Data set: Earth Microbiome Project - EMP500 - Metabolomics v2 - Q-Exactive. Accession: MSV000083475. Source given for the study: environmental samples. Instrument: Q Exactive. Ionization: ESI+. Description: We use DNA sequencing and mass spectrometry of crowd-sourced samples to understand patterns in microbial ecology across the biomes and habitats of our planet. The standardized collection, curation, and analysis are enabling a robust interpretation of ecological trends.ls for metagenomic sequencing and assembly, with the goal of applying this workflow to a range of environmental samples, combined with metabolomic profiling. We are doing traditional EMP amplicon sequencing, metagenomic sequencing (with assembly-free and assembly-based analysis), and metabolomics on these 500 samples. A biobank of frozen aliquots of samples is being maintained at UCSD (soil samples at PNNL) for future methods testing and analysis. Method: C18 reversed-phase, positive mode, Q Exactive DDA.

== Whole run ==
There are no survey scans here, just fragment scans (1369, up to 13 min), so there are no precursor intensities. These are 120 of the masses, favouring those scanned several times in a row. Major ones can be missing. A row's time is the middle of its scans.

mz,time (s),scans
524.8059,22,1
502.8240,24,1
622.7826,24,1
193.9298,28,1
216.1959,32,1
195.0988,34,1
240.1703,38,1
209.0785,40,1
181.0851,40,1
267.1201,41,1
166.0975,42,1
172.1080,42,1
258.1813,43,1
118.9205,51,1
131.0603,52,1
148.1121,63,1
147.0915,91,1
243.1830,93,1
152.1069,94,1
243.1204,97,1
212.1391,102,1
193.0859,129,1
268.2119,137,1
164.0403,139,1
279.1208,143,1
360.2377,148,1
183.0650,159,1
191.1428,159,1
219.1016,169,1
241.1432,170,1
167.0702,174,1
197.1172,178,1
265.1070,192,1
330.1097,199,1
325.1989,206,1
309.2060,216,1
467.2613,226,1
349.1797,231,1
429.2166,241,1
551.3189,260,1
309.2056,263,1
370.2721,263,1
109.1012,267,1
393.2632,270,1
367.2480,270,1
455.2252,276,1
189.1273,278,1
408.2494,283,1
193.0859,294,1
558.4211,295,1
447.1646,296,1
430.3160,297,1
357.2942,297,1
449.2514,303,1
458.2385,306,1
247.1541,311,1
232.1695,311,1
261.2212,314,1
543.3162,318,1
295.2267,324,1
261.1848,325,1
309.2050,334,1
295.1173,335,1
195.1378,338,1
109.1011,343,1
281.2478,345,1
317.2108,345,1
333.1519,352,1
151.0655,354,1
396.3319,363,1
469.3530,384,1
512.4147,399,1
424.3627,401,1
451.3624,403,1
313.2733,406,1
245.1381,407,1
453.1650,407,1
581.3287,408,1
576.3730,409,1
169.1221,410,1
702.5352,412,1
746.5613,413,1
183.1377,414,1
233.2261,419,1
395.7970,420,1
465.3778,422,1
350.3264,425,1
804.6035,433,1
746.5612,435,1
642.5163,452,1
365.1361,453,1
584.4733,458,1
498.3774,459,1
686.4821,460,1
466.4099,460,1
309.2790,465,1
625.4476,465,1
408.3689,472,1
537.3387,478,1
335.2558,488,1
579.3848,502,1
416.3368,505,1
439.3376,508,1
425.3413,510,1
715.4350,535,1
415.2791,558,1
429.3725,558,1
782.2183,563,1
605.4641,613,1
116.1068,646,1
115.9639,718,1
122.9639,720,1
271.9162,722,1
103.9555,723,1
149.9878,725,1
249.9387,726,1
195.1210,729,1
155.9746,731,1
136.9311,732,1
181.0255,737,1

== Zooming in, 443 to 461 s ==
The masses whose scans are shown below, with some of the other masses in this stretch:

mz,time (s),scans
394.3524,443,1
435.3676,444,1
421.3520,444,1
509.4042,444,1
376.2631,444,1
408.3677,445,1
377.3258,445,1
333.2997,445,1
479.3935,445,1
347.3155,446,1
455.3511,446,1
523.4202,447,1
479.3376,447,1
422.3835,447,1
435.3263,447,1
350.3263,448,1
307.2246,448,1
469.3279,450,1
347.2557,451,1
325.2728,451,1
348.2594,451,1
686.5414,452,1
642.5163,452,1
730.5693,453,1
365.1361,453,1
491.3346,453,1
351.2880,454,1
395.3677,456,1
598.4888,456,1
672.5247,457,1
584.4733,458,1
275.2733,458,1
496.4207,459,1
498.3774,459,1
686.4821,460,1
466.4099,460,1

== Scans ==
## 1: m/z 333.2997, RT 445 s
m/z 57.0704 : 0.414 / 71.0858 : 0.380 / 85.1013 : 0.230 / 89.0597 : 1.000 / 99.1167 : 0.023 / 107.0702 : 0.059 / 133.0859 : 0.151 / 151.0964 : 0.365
[M+H]+ of C19H40O4; a weak lead is 2-[2-(2-tridecoxyethoxy)ethoxy]ethanol, CCCCCCCCCCCCCOCCOCCOCCO or something close to it. (p = 0.65).
Fragment ions: m/z 57.0704 C4H9+ | m/z 71.0858 C5H11+ | m/z 85.1013 C6H13+ | m/z 107.0702 C4H11O3+ | m/z 151.0964 C6H15O4+

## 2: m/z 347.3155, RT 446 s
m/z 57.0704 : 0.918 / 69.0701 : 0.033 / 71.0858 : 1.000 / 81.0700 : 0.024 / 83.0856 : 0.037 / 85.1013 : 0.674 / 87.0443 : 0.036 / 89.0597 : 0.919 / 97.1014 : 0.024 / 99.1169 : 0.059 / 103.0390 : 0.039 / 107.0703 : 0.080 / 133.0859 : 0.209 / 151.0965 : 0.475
Likely 2-[2-(2-tetradecoxyethoxy)ethoxy]ethanol, CCCCCCCCCCCCCCOCCOCCOCCO or a close isomer (C20H42O4, [M+H]+). (p = 0.71).
Fragment ions: m/z 57.0704 C4H9+ | m/z 71.0858 C5H11+ | m/z 85.1013 C6H13+ | m/z 99.1169 C7H15+ | m/z 107.0703 C4H11O3+ | m/z 151.0965 C6H15O4+

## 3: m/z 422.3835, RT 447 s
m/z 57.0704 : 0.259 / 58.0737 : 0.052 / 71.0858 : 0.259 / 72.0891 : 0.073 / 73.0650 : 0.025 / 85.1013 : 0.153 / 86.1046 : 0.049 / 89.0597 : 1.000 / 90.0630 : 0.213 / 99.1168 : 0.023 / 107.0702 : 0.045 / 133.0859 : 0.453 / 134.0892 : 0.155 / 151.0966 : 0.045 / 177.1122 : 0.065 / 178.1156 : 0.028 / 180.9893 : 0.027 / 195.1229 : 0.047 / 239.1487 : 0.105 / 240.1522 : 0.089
[M+NH4]+ of C23H48O5; a weak lead is 2-[2-[2-(2-pentadecoxyethoxy)ethoxy]ethoxy]ethanol, CCCCCCCCCCCCCCCOCCOCCOCCOCCO or something close to it. (p = 0.60).
Fragment ions: m/z 57.0704 C4H9+ | m/z 71.0858 C5H11+ | m/z 85.1013 C6H13+ | m/z 107.0702 C4H11O3+ | m/z 151.0966 C6H15O4+ | m/z 195.1229 C8H19O5+

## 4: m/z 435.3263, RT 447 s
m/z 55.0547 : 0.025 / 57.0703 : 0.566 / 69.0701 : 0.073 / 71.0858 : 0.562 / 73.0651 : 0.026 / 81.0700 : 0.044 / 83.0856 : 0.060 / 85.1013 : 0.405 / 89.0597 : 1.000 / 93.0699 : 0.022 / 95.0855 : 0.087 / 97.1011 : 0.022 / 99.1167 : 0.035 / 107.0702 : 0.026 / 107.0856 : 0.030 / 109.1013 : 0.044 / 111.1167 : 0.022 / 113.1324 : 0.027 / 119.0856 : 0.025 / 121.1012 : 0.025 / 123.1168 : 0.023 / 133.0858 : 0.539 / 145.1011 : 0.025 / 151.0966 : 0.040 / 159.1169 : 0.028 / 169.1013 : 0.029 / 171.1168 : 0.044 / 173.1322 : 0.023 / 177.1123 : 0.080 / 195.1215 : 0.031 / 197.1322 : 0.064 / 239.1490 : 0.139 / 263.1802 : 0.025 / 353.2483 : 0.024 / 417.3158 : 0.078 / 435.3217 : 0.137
Ion formula probably C30H43O2+. A better scan would help confirm this. (p = 0.80).
Fragment ions: m/z 57.0703 C4H9+ | m/z 69.0701 C5H9+ | m/z 71.0858 C5H11+ | m/z 81.0700 C6H9+ | m/z 83.0856 C6H11+ | m/z 85.1013 C6H13+ | m/z 95.0855 C7H11+ | m/z 109.1013 C8H13+ | m/z 171.1168 C13H15+ | m/z 197.1322 C15H17+ | m/z 417.3158 C30H41O+ loss of H2O | m/z 435.3217 C30H43O2+ (precursor)

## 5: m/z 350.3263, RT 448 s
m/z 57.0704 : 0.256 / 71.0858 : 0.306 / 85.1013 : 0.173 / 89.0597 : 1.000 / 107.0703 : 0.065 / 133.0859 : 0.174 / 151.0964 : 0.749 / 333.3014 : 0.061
Comes out with scan 1, and together they fit one molecule, C19H40O4, as [M+H]+ there and [M+NH4]+ here. [M+NH4]+ of C19H40O4; a weak lead is 2-[2-(2-tridecoxyethoxy)ethoxy]ethanol, CCCCCCCCCCCCCOCCOCCOCCO or something close to it. (p = 0.59).
Fragment ions: m/z 57.0704 C4H9+ | m/z 71.0858 C5H11+ | m/z 85.1013 C6H13+ | m/z 107.0703 C4H11O3+ | m/z 151.0964 C6H15O4+

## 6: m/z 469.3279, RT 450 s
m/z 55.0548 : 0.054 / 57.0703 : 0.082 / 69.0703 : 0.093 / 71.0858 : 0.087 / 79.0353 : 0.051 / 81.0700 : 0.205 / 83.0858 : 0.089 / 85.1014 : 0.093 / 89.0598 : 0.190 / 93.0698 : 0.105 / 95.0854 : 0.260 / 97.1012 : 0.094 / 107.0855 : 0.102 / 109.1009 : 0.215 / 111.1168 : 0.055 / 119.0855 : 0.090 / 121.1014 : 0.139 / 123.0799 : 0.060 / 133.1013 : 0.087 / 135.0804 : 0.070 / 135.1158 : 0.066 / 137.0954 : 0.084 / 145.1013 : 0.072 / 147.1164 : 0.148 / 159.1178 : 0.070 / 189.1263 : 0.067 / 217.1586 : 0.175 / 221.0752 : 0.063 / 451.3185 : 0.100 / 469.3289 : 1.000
Ion formula probably C28H46NaO4+. This ion alone may not settle the call. (p = 0.73).
Fragment ions: m/z 55.0548 C4H7+ | m/z 57.0703 C4H9+ | m/z 69.0703 C5H9+ | m/z 71.0858 C5H11+ | m/z 81.0700 C6H9+ | m/z 83.0858 C6H11+ | m/z 85.1014 C6H13+ | m/z 93.0698 C7H9+ | m/z 95.0854 C7H11+ | m/z 97.1012 C7H13+ | m/z 107.0855 C8H11+ | m/z 109.1009 C8H13+ | m/z 111.1168 C8H15+ | m/z 119.0855 C9H11+ | m/z 121.1014 C9H13+ | m/z 123.0799 C8H11O+ | m/z 133.1013 C10H13+ | m/z 135.0804 C9H11O+ | m/z 135.1158 C10H15+ | m/z 137.0954 C9H13O+ | m/z 145.1013 C11H13+ | m/z 147.1164 C11H15+ | m/z 189.1263 C13H17O+ | m/z 217.1586 C15H21O+ | m/z 451.3185 C28H44NaO3+ loss of H2O | m/z 469.3289 C28H46NaO4+ (precursor)

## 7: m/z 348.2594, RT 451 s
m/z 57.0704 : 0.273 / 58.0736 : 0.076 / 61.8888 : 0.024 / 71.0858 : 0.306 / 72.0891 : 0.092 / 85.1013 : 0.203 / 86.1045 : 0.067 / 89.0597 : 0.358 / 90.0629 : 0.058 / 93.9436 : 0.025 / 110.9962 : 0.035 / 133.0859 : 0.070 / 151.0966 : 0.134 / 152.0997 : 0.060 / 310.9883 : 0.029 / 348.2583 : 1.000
By mass alone: 133.0859 C6H13O3+, 89.0597 C4H9O2+, 85.1013 C6H13+, 71.0858 C5H11+, 57.0704 C4H9+. Possible markers: 133.0859 (polyethylene glycol unit), 89.0597 (polyethylene glycol unit).

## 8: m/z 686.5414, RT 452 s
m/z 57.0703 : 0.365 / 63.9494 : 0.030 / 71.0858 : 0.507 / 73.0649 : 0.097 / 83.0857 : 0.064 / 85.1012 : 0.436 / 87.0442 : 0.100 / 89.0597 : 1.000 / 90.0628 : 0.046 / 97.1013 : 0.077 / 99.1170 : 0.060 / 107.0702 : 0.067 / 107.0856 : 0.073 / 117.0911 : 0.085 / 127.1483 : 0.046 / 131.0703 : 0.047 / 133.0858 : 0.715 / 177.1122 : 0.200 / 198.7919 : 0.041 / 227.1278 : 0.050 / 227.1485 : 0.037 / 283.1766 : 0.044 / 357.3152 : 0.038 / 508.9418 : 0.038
[M+NH4]+ of C35H72O11; a weak lead is CCCCCCCCCCCCCCCOCCOCCOCCOCCOCCOCCOCCOCCOCCOCCO or something close to it. (p = 0.52). Likely class: Organooxygen compounds.
Fragment ions: m/z 57.0703 C4H9+ | m/z 71.0858 C5H11+ | m/z 73.0649 C4H9O+ | m/z 83.0857 C6H11+ | m/z 85.1012 C6H13+ | m/z 87.0442 C4H7O2+ | m/z 89.0597 C4H9O2+ | m/z 97.1013 C7H13+ | m/z 99.1170 C7H15+ | m/z 107.0702 C4H11O3+ | m/z 107.0856 C8H11+ | m/z 117.0911 C6H13O2+ | m/z 127.1483 C9H19+ | m/z 131.0703 C6H11O3+ | m/z 133.0858 C6H13O3+ | m/z 177.1122 C8H17O4+ | m/z 227.1278 C12H19O4+
Possible structures for C35H72O11 [M+NH4]+ (probability): 0.31 CCCCCCCCCCCCCCCOCCOCCOCCOCCOCCOCCOCCOCCOCCOCCO | 0.69 other

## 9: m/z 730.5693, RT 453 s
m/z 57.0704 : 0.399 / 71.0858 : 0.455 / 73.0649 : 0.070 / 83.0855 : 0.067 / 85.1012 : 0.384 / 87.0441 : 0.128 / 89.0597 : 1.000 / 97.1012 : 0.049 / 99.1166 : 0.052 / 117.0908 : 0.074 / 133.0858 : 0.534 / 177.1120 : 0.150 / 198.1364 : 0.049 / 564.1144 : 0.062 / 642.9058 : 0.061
[M+NH4]+ of C37H76O12; a weak lead is CCCCCCCCCCCCCCCOCCOCCOCCOCCOCCOCCOCCOCCOCCOCCOCCO or something close to it. (p = 0.53). Likely class: Organooxygen compounds.
Fragment ions: m/z 57.0704 C4H9+ | m/z 71.0858 C5H11+ | m/z 73.0649 C4H9O+ | m/z 83.0855 C6H11+ | m/z 85.1012 C6H13+ | m/z 87.0441 C4H7O2+ | m/z 89.0597 C4H9O2+ | m/z 97.1012 C7H13+ | m/z 99.1166 C7H15+ | m/z 117.0908 C6H13O2+ | m/z 133.0858 C6H13O3+ | m/z 177.1120 C8H17O4+
Possible structures for C37H76O12 [M+NH4]+ (probability): 0.46 CCCCCCCCCCCCCCCOCCOCCOCCOCCOCCOCCOCCOCCOCCOCCOCCO | 0.54 other

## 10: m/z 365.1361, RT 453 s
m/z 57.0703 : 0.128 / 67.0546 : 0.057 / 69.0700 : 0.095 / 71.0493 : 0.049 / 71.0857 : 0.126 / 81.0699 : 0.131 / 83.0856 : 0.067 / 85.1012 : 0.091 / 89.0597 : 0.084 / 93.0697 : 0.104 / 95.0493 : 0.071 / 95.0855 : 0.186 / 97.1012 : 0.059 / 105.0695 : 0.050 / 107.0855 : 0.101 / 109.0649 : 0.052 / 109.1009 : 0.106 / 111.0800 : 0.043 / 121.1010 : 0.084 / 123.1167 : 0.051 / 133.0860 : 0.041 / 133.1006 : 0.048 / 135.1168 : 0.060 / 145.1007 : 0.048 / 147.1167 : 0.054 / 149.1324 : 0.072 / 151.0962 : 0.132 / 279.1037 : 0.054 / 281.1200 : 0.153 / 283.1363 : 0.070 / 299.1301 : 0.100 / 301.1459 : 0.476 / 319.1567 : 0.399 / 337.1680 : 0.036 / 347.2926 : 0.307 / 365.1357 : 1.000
Likely formula C20H22O5 ([M+Na]+, ion C20H22NaO5+). (p = 0.84).
Fragment ions: m/z 57.0703 C4H9+ | m/z 67.0546 C5H7+ | m/z 69.0700 C5H9+ | m/z 71.0493 C4H7O+ | m/z 71.0857 C5H11+ | m/z 81.0699 C6H9+ | m/z 83.0856 C6H11+ | m/z 85.1012 C6H13+ | m/z 93.0697 C7H9+ | m/z 95.0493 C6H7O+ | m/z 95.0855 C7H11+ | m/z 97.1012 C7H13+ | m/z 105.0695 C8H9+ | m/z 107.0855 C8H11+ | m/z 109.0649 C7H9O+ | m/z 109.1009 C8H13+ | m/z 111.0800 C7H11O+ | m/z 121.1010 C9H13+ | m/z 123.1167 C9H15+ | m/z 133.1006 C10H13+ | m/z 135.1168 C10H15+ | m/z 145.1007 C11H13+ | m/z 147.1167 C11H15+ | m/z 149.1324 C11H17+ | m/z 151.0962 C6H15O4+ | m/z 365.1357 C20H22NaO5+ (precursor)

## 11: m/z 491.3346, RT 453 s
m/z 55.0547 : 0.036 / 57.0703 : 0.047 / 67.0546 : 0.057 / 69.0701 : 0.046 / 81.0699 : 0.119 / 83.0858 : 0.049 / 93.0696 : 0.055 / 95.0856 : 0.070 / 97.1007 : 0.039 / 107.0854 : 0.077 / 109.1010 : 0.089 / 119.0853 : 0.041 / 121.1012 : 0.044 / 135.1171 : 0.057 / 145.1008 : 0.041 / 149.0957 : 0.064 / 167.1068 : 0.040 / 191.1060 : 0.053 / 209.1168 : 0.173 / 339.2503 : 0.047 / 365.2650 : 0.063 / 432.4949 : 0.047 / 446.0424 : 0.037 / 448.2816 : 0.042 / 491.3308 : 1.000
Formula candidates: C27H48NaO6+, score 0.14. By mass alone: 167.1068 C10H15O2+, 149.0957 C10H13O+, 145.1008 C11H13+, 135.1171 C10H15+, 121.1012 C9H13+, 119.0853 C9H11+, 109.1010 C8H13+, 107.0854 C8H11+, 97.1007 C7H13+, 95.0856 C7H11+, 93.0696 C7H9+, 83.0858 C6H11+, 81.0699 C6H9+, 69.0701 C5H9+, 67.0546 C5H7+, 57.0703 C4H9+, 55.0547 C4H7+.

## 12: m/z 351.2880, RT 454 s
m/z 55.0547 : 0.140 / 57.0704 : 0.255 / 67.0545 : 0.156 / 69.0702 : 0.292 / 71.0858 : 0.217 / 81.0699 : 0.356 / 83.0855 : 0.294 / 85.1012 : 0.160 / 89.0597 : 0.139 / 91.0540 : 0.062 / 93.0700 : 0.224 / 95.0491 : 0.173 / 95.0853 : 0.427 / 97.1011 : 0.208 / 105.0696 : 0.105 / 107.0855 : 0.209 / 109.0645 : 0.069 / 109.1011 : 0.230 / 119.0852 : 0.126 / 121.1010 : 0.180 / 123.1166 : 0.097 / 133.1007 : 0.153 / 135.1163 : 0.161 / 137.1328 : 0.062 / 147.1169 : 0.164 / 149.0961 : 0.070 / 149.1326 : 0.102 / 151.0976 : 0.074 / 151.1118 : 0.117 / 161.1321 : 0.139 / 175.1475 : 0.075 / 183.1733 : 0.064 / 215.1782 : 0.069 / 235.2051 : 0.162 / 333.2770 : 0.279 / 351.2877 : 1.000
Likely formula C22H40O4 ([M+H-H2O]+, ion C22H39O3+). (p = 0.72).
Fragment ions: m/z 55.0547 C4H7+ | m/z 57.0704 C4H9+ | m/z 67.0545 C5H7+ | m/z 69.0702 C5H9+ | m/z 71.0858 C5H11+ | m/z 81.0699 C6H9+ | m/z 83.0855 C6H11+ | m/z 85.1012 C6H13+ | m/z 91.0540 C7H7+ | m/z 93.0700 C7H9+ | m/z 95.0491 C6H7O+ | m/z 95.0853 C7H11+ | m/z 97.1011 C7H13+ | m/z 105.0696 C8H9+ | m/z 107.0855 C8H11+ | m/z 109.0645 C7H9O+ | m/z 109.1011 C8H13+ | m/z 119.0852 C9H11+ | m/z 121.1010 C9H13+ | m/z 123.1166 C9H15+ | m/z 133.1007 C10H13+ | m/z 135.1163 C10H15+ | m/z 137.1328 C10H17+ | m/z 147.1169 C11H15+ | m/z 149.0961 C10H13O+ | m/z 149.1326 C11H17+ | m/z 151.1118 C10H15O+ | m/z 161.1321 C12H17+ | m/z 175.1475 C13H19+ | m/z 183.1733 C12H23O+ | m/z 235.2051 C16H27O+ | m/z 351.2877 C22H39O3+ (precursor)

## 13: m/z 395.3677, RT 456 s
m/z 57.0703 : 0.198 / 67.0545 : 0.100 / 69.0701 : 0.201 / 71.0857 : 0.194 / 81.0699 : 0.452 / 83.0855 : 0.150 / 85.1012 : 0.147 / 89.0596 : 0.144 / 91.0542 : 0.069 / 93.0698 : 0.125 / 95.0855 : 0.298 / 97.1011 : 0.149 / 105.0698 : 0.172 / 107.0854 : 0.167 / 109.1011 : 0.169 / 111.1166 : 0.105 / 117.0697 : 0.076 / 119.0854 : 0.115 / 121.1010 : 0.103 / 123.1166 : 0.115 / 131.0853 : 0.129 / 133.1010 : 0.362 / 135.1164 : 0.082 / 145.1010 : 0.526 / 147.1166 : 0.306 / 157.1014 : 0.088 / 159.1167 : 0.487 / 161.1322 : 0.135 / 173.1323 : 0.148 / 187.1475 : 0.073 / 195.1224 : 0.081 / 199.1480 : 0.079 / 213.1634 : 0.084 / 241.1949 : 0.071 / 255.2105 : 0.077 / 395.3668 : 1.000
Likely formula C29H50O2 ([M+H-2H2O]+, ion C29H47+). (p = 0.86).
Fragment ions: m/z 57.0703 C4H9+ | m/z 67.0545 C5H7+ | m/z 69.0701 C5H9+ | m/z 71.0857 C5H11+ | m/z 81.0699 C6H9+ | m/z 83.0855 C6H11+ | m/z 85.1012 C6H13+ | m/z 91.0542 C7H7+ | m/z 93.0698 C7H9+ | m/z 95.0855 C7H11+ | m/z 97.1011 C7H13+ | m/z 105.0698 C8H9+ | m/z 107.0854 C8H11+ | m/z 109.1011 C8H13+ | m/z 111.1166 C8H15+ | m/z 117.0697 C9H9+ | m/z 119.0854 C9H11+ | m/z 121.1010 C9H13+ | m/z 123.1166 C9H15+ | m/z 131.0853 C10H11+ | m/z 133.1010 C10H13+ | m/z 135.1164 C10H15+ | m/z 145.1010 C11H13+ | m/z 147.1166 C11H15+ | m/z 157.1014 C12H13+ | m/z 159.1167 C12H15+ | m/z 161.1322 C12H17+ | m/z 173.1323 C13H17+ | m/z 187.1475 C14H19+ | m/z 199.1480 C15H19+ | m/z 213.1634 C16H21+ | m/z 241.1949 C18H25+ | m/z 255.2105 C19H27+ | m/z 395.3668 C29H47+ (precursor)

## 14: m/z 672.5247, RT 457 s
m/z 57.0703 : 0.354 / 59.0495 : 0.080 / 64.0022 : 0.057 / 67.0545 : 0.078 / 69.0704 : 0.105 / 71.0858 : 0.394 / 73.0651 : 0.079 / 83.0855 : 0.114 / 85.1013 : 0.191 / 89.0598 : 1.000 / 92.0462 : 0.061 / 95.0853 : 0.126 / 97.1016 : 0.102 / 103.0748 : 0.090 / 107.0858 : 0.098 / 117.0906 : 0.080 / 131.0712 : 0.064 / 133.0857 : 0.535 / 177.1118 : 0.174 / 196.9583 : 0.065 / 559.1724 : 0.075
[M+NH4]+ of C34H70O11; a weak lead is CCCCCCCCCCCCCCOCCOCCOCCOCCOCCOCCOCCOCCOCCOCCO or something close to it. (p = 0.58).
Fragment ions: m/z 57.0703 C4H9+ | m/z 59.0495 C3H7O+ | m/z 67.0545 C5H7+ | m/z 69.0704 C5H9+ | m/z 71.0858 C5H11+ | m/z 73.0651 C4H9O+ | m/z 83.0855 C6H11+ | m/z 85.1013 C6H13+ | m/z 89.0598 C4H9O2+ | m/z 95.0853 C7H11+ | m/z 97.1016 C7H13+ | m/z 103.0748 C5H11O2+ | m/z 107.0858 C8H11+ | m/z 117.0906 C6H13O2+ | m/z 131.0712 C6H11O3+ | m/z 133.0857 C6H13O3+ | m/z 177.1118 C8H17O4+

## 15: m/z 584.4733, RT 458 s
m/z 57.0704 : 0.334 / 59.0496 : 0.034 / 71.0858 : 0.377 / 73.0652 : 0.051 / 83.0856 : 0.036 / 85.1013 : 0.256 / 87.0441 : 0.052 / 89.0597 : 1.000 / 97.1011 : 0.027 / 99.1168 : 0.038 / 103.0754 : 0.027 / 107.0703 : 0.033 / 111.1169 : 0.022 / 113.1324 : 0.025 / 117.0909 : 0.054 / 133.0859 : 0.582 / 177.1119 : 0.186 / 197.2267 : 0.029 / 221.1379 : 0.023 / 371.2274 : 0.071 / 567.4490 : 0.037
[M+NH4]+ of C30H62O9; a weak lead is CCCCCCCCCCCCCCOCCOCCOCCOCCOCCOCCOCCOCCO or something close to it. (p = 0.50).
Fragment ions: m/z 57.0704 C4H9+ | m/z 71.0858 C5H11+ | m/z 73.0652 C4H9O+ | m/z 85.1013 C6H13+ | m/z 87.0441 C4H7O2+ | m/z 89.0597 C4H9O2+ | m/z 117.0909 C6H13O2+ | m/z 133.0859 C6H13O3+ | m/z 177.1119 C8H17O4+ | m/z 371.2274 C16H35O9+

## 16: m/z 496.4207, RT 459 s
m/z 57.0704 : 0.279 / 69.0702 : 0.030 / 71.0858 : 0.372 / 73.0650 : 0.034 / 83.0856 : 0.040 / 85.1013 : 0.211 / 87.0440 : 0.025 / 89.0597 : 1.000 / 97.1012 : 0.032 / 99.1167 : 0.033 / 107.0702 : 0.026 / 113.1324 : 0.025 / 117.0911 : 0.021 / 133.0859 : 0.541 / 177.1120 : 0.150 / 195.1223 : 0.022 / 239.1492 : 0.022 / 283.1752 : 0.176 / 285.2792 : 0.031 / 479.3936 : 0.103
[M+NH4]+ of C26H54O7; a weak lead is 3,6,9,12,15,18-Hexaoxadotriacontan-1-ol, CCCCCCCCCCCCCCOCCOCCOCCOCCOCCOCCO or something close to it. (p = 0.59).
Fragment ions: m/z 57.0704 C4H9+ | m/z 71.0858 C5H11+ | m/z 83.0856 C6H11+ | m/z 85.1013 C6H13+ | m/z 283.1752 C12H27O7+ | m/z 479.3936 C26H55O7+ loss of NH3

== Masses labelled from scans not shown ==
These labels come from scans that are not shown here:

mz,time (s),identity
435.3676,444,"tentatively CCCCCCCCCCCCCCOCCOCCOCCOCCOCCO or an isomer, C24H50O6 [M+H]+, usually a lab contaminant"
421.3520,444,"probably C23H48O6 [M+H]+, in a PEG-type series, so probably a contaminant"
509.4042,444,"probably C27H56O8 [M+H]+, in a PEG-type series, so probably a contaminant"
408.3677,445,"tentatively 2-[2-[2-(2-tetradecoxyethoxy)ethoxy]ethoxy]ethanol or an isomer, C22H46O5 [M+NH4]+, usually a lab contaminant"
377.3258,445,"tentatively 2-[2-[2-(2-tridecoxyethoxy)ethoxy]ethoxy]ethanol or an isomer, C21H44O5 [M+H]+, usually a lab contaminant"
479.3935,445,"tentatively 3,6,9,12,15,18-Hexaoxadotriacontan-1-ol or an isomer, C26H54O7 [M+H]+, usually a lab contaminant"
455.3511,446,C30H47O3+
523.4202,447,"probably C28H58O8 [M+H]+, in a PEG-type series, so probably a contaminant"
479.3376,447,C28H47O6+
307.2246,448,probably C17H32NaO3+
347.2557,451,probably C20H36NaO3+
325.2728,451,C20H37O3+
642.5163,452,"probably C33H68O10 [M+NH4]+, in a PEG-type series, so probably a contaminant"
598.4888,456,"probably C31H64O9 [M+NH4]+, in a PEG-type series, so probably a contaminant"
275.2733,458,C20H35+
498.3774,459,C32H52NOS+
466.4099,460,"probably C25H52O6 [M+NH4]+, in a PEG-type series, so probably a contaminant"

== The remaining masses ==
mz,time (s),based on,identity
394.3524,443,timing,"probably [M+NH4]+ of the molecule that gives 377.3258 (C21H44O5), usually a lab contaminant"
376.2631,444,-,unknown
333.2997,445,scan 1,"tentatively 2-[2-(2-tridecoxyethoxy)ethoxy]ethanol or an isomer, C19H40O4 [M+H]+, usually a lab contaminant"
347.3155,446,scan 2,"likely 2-[2-(2-tetradecoxyethoxy)ethoxy]ethanol or an isomer, C20H42O4 [M+H]+, usually a lab contaminant"
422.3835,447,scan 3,"tentatively 2-[2-[2-(2-pentadecoxyethoxy)ethoxy]ethoxy]ethanol or an isomer, C23H48O5 [M+NH4]+, usually a lab contaminant"
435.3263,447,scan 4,tentatively C30H43O2+
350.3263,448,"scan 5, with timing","probably [M+NH4]+ of the molecule that gives 333.2997 (tentatively 2-[2-(2-tridecoxyethoxy)ethoxy]ethanol or an isomer), usually a lab contaminant"
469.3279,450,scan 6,tentatively C28H46NaO4+
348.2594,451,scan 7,unknown
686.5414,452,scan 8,"tentatively CCCCCCCCCCCCCCCOCCOCCOCCOCCOCCOCCOCCOCCOCCOCCO or an isomer, C35H72O11 [M+NH4]+, usually a lab contaminant"
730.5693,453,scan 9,"tentatively CCCCCCCCCCCCCCCOCCOCCOCCOCCOCCOCCOCCOCCOCCOCCOCCO or an isomer, C37H76O12 [M+NH4]+, usually a lab contaminant"
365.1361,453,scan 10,probably C20H22O5 [M+Na]+
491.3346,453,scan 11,unknown
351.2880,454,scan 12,probably C22H40O4 [M+H-H2O]+
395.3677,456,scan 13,probably C29H50O2 [M+H-2H2O]+
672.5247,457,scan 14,"tentatively CCCCCCCCCCCCCCOCCOCCOCCOCCOCCOCCOCCOCCOCCOCCO or an isomer, C34H70O11 [M+NH4]+, usually a lab contaminant"
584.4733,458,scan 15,"tentatively CCCCCCCCCCCCCCOCCOCCOCCOCCOCCOCCOCCOCCO or an isomer, C30H62O9 [M+NH4]+, usually a lab contaminant"
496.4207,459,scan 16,"tentatively 3,6,9,12,15,18-Hexaoxadotriacontan-1-ol or an isomer, C26H54O7 [M+NH4]+, usually a lab contaminant"
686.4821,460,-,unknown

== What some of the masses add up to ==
- At 445 s, 2 masses probably come from one molecule, tentatively 2-[2-[2-(2-tridecoxyethoxy)ethoxy]ethoxy]ethanol or an isomer (C21H44O5), usually a lab contaminant: 377.3258 [M+H]+ and 394.3524 [M+NH4]+.
- At 445 s, 2 masses probably come from one molecule, tentatively 2-[2-(2-tridecoxyethoxy)ethoxy]ethanol or an isomer (C19H40O4), usually a lab contaminant: 333.2997 [M+H]+ and 350.3263 [M+NH4]+.